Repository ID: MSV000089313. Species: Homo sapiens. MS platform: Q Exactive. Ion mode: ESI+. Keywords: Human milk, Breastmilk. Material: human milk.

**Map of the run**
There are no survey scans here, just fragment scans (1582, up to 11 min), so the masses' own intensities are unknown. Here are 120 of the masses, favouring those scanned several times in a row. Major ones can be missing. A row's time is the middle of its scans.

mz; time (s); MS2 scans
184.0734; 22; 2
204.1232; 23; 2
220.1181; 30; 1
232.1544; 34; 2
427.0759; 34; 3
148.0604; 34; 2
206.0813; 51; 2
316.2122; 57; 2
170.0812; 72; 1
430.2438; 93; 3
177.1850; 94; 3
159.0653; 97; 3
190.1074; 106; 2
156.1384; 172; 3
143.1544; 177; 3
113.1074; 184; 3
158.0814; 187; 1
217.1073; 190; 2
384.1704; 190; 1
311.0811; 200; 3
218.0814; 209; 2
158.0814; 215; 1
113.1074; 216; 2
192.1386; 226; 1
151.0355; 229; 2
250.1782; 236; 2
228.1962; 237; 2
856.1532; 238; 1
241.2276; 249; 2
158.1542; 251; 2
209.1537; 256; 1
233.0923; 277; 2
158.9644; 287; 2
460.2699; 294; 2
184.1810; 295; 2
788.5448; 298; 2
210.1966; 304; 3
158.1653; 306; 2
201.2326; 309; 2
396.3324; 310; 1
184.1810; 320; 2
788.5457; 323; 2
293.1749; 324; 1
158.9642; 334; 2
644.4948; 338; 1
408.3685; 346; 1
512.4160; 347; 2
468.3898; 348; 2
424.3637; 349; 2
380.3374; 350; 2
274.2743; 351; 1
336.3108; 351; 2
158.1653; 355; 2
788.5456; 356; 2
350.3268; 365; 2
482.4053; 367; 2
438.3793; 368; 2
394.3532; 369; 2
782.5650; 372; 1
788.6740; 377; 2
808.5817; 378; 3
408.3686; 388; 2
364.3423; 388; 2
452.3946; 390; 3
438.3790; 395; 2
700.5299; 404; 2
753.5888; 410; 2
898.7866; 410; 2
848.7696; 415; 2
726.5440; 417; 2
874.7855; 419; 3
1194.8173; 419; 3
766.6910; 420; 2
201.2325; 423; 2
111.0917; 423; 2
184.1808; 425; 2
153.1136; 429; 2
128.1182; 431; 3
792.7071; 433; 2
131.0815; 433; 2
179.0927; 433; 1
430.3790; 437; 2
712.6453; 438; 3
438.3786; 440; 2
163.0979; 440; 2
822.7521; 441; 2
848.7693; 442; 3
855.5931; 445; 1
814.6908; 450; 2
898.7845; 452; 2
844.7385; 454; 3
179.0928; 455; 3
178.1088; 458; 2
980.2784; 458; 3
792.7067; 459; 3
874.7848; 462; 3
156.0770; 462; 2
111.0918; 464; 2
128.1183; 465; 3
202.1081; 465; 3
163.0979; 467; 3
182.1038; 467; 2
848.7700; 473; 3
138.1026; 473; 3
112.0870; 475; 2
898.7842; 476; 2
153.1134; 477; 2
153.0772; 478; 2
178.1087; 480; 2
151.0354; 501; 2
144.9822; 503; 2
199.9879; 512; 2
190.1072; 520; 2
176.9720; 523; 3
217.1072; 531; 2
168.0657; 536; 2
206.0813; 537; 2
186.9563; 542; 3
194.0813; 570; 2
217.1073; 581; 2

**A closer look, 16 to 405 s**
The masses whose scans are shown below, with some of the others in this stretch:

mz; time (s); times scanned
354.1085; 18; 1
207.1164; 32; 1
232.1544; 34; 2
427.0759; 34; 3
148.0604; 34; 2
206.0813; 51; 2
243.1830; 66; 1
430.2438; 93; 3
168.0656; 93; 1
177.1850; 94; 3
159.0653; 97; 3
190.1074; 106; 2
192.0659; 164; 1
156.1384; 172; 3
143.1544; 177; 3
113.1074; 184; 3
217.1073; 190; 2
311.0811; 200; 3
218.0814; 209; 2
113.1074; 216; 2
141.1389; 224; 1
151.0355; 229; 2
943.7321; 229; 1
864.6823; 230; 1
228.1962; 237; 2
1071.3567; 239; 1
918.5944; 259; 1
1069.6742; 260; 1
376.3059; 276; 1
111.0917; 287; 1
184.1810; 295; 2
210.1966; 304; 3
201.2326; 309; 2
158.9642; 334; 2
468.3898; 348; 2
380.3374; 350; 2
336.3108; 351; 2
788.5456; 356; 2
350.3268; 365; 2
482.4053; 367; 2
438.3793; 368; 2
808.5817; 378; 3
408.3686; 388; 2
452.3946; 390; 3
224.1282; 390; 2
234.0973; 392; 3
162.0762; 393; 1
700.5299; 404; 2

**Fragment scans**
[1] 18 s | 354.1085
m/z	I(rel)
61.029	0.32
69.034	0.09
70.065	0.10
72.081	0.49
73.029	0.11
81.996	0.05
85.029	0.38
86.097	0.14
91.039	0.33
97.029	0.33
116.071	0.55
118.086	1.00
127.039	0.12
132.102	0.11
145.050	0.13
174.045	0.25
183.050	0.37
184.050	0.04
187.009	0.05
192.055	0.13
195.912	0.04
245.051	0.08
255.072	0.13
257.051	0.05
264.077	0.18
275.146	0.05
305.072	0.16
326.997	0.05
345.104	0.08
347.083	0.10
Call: Neutral losses: C6H10O5 to 192.055, C6H12O6 to 174.045. By mass alone: 145.050 C6H9O4+, 132.102 C6H14NO2+, 127.039 C6H7O3+, 118.086 C5H12NO2+, 116.071 C5H10NO2+, 97.029 C5H5O2+, 91.039 C3H7O3+, 86.097 C5H12N+, 85.029 C4H5O2+, 73.029 C3H5O2+, 72.081 C4H10N+, 70.065 C4H8N+, 69.034 C4H5O+, 61.029 C2H5O2+.

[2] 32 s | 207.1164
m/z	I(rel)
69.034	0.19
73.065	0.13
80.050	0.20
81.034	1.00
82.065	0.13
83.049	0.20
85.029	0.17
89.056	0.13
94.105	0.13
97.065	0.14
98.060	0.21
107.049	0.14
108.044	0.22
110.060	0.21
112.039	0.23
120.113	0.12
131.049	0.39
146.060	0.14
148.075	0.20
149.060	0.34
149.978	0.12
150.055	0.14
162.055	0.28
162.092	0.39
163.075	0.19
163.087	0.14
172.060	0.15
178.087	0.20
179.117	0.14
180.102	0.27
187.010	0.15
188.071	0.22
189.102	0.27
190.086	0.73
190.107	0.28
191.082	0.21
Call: By mass alone: 73.065 C4H9O+.

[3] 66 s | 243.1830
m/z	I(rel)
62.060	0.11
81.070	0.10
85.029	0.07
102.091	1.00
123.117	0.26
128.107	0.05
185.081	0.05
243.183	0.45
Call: By mass alone: 123.117 C9H15+, 102.091 C5H12NO+, 81.070 C6H9+, 62.060 C2H8NO+.

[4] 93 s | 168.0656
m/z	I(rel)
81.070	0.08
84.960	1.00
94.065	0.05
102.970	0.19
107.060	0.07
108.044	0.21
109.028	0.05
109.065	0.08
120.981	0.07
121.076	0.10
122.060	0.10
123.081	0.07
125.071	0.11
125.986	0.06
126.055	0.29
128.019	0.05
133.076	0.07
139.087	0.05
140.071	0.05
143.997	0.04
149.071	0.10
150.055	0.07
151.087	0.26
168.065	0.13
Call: Ion formula probably C8H10NO3+. Some main peaks are unassigned, so the spectrum may be mixed.

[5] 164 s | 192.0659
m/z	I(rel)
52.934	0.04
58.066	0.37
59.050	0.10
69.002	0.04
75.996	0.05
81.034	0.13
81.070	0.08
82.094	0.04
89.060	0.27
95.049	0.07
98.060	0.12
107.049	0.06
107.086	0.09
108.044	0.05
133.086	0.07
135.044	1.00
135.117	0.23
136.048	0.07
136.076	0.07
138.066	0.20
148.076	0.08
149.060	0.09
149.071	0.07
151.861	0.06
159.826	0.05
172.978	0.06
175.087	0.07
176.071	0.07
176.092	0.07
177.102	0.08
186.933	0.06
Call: Ion formula probably C10H10NO3+.

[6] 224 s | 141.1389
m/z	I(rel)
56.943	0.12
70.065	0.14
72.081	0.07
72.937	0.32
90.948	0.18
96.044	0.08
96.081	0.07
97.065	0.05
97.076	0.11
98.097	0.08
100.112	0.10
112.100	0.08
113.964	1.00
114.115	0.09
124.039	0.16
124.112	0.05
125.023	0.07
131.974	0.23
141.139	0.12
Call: Ion formula probably C8H17N2+. Some main peaks are unassigned, so the spectrum may be mixed.

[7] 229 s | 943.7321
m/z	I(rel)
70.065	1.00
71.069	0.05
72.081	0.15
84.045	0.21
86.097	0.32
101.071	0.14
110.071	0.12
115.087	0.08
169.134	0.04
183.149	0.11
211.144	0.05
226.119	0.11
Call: By mass alone: 115.087 C5H11N2O+, 110.071 C5H8N3+, 101.071 C4H9N2O+, 86.097 C5H12N+, 84.045 C4H6NO+, 72.081 C4H10N+, 70.065 C4H8N+. Possible markers: 86.097 (leucine or isoleucine immonium), 84.045 (glutamate or glutamine fragment), 70.065 (proline immonium).

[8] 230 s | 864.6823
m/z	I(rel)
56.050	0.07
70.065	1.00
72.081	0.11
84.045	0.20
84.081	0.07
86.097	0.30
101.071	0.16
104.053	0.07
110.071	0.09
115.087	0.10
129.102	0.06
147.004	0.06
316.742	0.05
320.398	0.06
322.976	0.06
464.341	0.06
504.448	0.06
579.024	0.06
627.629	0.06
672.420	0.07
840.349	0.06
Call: By mass alone: 129.102 C6H13N2O+, 115.087 C5H11N2O+, 110.071 C5H8N3+, 101.071 C4H9N2O+, 86.097 C5H12N+, 84.081 C5H10N+, 84.045 C4H6NO+, 72.081 C4H10N+, 70.065 C4H8N+, 56.050 C3H6N+. Possible markers: 86.097 (leucine or isoleucine immonium), 84.045 (glutamate or glutamine fragment), 70.065 (proline immonium).

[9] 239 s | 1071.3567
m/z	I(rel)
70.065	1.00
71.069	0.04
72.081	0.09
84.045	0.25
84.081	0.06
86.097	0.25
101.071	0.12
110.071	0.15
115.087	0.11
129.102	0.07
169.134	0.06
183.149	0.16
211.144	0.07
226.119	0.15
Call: By mass alone: 169.134 C9H17N2O+, 129.102 C6H13N2O+, 115.087 C5H11N2O+, 110.071 C5H8N3+, 101.071 C4H9N2O+, 86.097 C5H12N+, 84.081 C5H10N+, 84.045 C4H6NO+, 72.081 C4H10N+, 70.065 C4H8N+. Possible markers: 110.071 (histidine immonium), 86.097 (leucine or isoleucine immonium), 84.045 (glutamate or glutamine fragment).

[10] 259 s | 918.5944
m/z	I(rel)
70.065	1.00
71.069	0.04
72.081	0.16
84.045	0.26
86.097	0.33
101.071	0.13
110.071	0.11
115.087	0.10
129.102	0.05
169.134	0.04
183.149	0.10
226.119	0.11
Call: By mass alone: 129.102 C6H13N2O+, 115.087 C5H11N2O+, 110.071 C5H8N3+, 101.071 C4H9N2O+, 86.097 C5H12N+, 84.045 C4H6NO+, 72.081 C4H10N+, 70.065 C4H8N+. Possible markers: 86.097 (leucine or isoleucine immonium), 84.045 (glutamate or glutamine fragment), 70.065 (proline immonium).

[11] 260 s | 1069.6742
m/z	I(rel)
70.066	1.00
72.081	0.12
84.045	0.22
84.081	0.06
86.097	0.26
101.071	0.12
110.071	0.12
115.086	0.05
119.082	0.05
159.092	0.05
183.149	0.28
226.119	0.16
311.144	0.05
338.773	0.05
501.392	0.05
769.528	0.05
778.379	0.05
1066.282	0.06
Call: By mass alone: 159.092 C10H11N2+, 115.086 C5H11N2O+, 110.071 C5H8N3+, 101.071 C4H9N2O+, 86.097 C5H12N+, 84.081 C5H10N+, 84.045 C4H6NO+, 72.081 C4H10N+, 70.066 C4H8N+. Possible markers: 86.097 (leucine or isoleucine immonium), 84.045 (glutamate or glutamine fragment), 70.066 (proline immonium).

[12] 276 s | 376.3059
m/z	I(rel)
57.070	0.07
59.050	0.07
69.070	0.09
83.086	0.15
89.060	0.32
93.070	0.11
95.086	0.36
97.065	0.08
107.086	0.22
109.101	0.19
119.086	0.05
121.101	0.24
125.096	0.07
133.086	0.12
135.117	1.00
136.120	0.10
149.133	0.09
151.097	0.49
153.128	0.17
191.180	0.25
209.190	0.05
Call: C20H42NO5+; most likely C20H38O5 as [M+NH4]+. No structure assigned. Confidence 0.89.
Peak formulas, by exact mass: 191.180 C14H23+ | 153.128 C10H17O+ | 151.097 C6H15O4+ | 149.133 C11H17+ | 135.117 C10H15+ | 125.096 C8H13O+ | 121.101 C9H13+ | 119.086 C9H11+ | 109.101 C8H13+ | 107.086 C8H11+ | 97.065 C6H9O+ | 95.086 C7H11+ | 93.070 C7H9+ | 83.086 C6H11+ | 69.070 C5H9+ | 59.050 C3H7O+ | 57.070 C4H9+

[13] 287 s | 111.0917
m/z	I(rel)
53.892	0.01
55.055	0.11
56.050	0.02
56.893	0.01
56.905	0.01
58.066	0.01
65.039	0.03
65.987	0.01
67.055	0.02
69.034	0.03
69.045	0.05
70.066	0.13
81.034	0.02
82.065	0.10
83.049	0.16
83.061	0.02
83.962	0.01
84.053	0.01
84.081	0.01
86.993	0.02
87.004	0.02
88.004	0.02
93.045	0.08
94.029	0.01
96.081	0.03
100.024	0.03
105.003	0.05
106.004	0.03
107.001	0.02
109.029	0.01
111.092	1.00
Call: Ion formula C6H11N2+; adduct and structure open.

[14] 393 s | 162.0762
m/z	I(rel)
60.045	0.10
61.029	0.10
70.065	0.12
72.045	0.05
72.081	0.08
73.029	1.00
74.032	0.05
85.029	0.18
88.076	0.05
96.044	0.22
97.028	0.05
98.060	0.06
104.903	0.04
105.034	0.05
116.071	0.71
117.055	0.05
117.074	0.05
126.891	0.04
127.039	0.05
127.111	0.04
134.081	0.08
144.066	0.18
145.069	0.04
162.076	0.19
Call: Ion formula C6H12NO4+; adduct and structure open. Confidence 1.00.
Peak formulas, by exact mass: 162.076 precursor | 144.066 C6H10NO3+ (loss of H2O) | 134.081 C5H12NO3+ (loss of CO) | 127.039 C6H7O3+ (loss of H2O + NH3) | 117.055 C5H9O3+ (loss of CH3NO) | 116.071 C5H10NO2+ (loss of CH2O2) | 98.060 C5H8NO+ (loss of CH2O2 + H2O) | 97.028 C5H5O2+ | 96.044 C5H6NO+ | 88.076 C4H10NO+ (loss of C2H2O3) | 85.029 C4H5O2+ (loss of C2H7NO2) | 73.029 C3H5O2+ (loss of C3H7NO2) | 72.081 C4H10N+ (loss of C2H2O4) | 72.045 C3H6NO+ (loss of C3H6O3) | 70.065 C4H8N+ (loss of C2H4O4) | 61.029 C2H5O2+ | 60.045 C2H6NO+

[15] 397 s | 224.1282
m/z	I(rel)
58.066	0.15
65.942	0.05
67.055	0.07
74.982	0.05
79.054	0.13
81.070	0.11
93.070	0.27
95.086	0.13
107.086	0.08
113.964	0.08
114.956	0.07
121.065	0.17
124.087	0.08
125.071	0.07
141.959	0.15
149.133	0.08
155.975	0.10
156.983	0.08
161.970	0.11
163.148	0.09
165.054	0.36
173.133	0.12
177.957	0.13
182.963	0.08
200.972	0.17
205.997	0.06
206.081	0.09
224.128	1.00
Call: Ion formula C12H18NO3+; adduct and structure open. Confidence 0.99.
Peak formulas, by exact mass: 224.128 precursor | 165.054 C9H9O3+ (loss of C3H9N) | 149.133 C11H17+ (loss of CHNO3) | 121.065 C8H9O+ | 107.086 C8H11+ | 95.086 C7H11+ | 93.070 C7H9+ | 81.070 C6H9+ | 79.054 C6H7+ | 67.055 C5H7+ | 58.066 C3H8N+

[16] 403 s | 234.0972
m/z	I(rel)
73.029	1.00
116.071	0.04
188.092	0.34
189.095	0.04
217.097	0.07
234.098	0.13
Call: Ion formula C9H16NO6+; adduct and structure open. Confidence 0.99. Likely class: Carboxylic acids and derivatives.
Candidates for C9H15NO6 [M+H]+, with the chance of each: 0.42 2-[bis(2-formyloxyethyl)amino]ethyl formate, O=COCCN(CCOC=O)CCOC=O | 0.05 3-[bis(2-formyloxyethyl)amino]propanoic acid, O=COCCN(CCOC=O)CCC(=O)O | 0.04 3-[bis(2-carboxyethyl)amino]propanoic acid, O=C(O)CCN(CCC(=O)O)CCC(=O)O | 0.49 something else
Peak formulas, by exact mass: 234.098 precursor | 188.092 C8H14NO4+ (loss of CH2O2) | 116.071 C5H10NO2+ | 73.029 C3H5O2+

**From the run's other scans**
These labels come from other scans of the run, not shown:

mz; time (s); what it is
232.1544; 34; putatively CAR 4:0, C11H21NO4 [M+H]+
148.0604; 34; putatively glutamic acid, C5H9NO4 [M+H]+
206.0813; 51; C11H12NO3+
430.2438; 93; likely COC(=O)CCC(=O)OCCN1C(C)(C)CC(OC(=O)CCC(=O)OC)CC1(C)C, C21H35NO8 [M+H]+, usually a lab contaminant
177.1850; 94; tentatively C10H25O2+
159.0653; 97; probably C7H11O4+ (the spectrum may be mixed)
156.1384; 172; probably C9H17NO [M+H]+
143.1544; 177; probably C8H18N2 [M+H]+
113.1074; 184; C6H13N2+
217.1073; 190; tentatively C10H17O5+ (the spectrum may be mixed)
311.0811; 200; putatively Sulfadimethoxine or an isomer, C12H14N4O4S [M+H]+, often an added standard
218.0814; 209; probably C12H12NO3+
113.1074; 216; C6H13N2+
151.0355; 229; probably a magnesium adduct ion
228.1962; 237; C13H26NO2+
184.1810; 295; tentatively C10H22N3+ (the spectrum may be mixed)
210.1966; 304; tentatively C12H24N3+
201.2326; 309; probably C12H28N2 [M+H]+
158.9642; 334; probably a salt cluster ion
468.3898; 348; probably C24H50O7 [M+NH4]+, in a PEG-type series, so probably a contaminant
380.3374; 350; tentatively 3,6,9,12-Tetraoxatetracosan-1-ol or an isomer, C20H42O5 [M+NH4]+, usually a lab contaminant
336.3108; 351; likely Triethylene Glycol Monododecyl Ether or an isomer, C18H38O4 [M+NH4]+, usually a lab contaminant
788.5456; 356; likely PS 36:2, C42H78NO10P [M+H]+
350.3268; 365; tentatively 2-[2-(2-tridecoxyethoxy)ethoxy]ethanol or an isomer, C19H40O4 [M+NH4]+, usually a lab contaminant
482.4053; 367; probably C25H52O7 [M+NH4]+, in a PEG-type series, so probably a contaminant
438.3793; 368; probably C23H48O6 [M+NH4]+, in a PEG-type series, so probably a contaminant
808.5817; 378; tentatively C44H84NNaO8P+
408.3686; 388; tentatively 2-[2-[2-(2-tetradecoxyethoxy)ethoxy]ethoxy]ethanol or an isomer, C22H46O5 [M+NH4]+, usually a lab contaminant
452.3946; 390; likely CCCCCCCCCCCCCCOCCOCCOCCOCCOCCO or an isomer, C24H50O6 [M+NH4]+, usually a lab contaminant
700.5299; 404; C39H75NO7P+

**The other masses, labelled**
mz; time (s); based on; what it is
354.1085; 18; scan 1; unknown
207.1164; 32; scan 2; unknown
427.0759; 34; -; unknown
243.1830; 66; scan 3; unknown
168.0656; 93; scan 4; tentatively C8H10NO3+ (the spectrum may be mixed)
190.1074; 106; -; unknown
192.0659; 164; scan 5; tentatively C10H10NO3+
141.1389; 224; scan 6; tentatively C8H17N2+ (the spectrum may be mixed)
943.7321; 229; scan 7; unknown
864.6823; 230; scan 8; unknown
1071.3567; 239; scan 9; unknown
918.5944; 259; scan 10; unknown
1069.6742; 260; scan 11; unknown
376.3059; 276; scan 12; probably C20H38O5 [M+NH4]+
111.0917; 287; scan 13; probably C6H11N2+
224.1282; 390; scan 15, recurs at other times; C12H18NO3+ (perhaps background, or a peak's tail)
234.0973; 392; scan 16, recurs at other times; C9H16NO6+ (perhaps background, or a peak's tail)
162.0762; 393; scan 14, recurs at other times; C6H12NO4+ (perhaps background, or a peak's tail)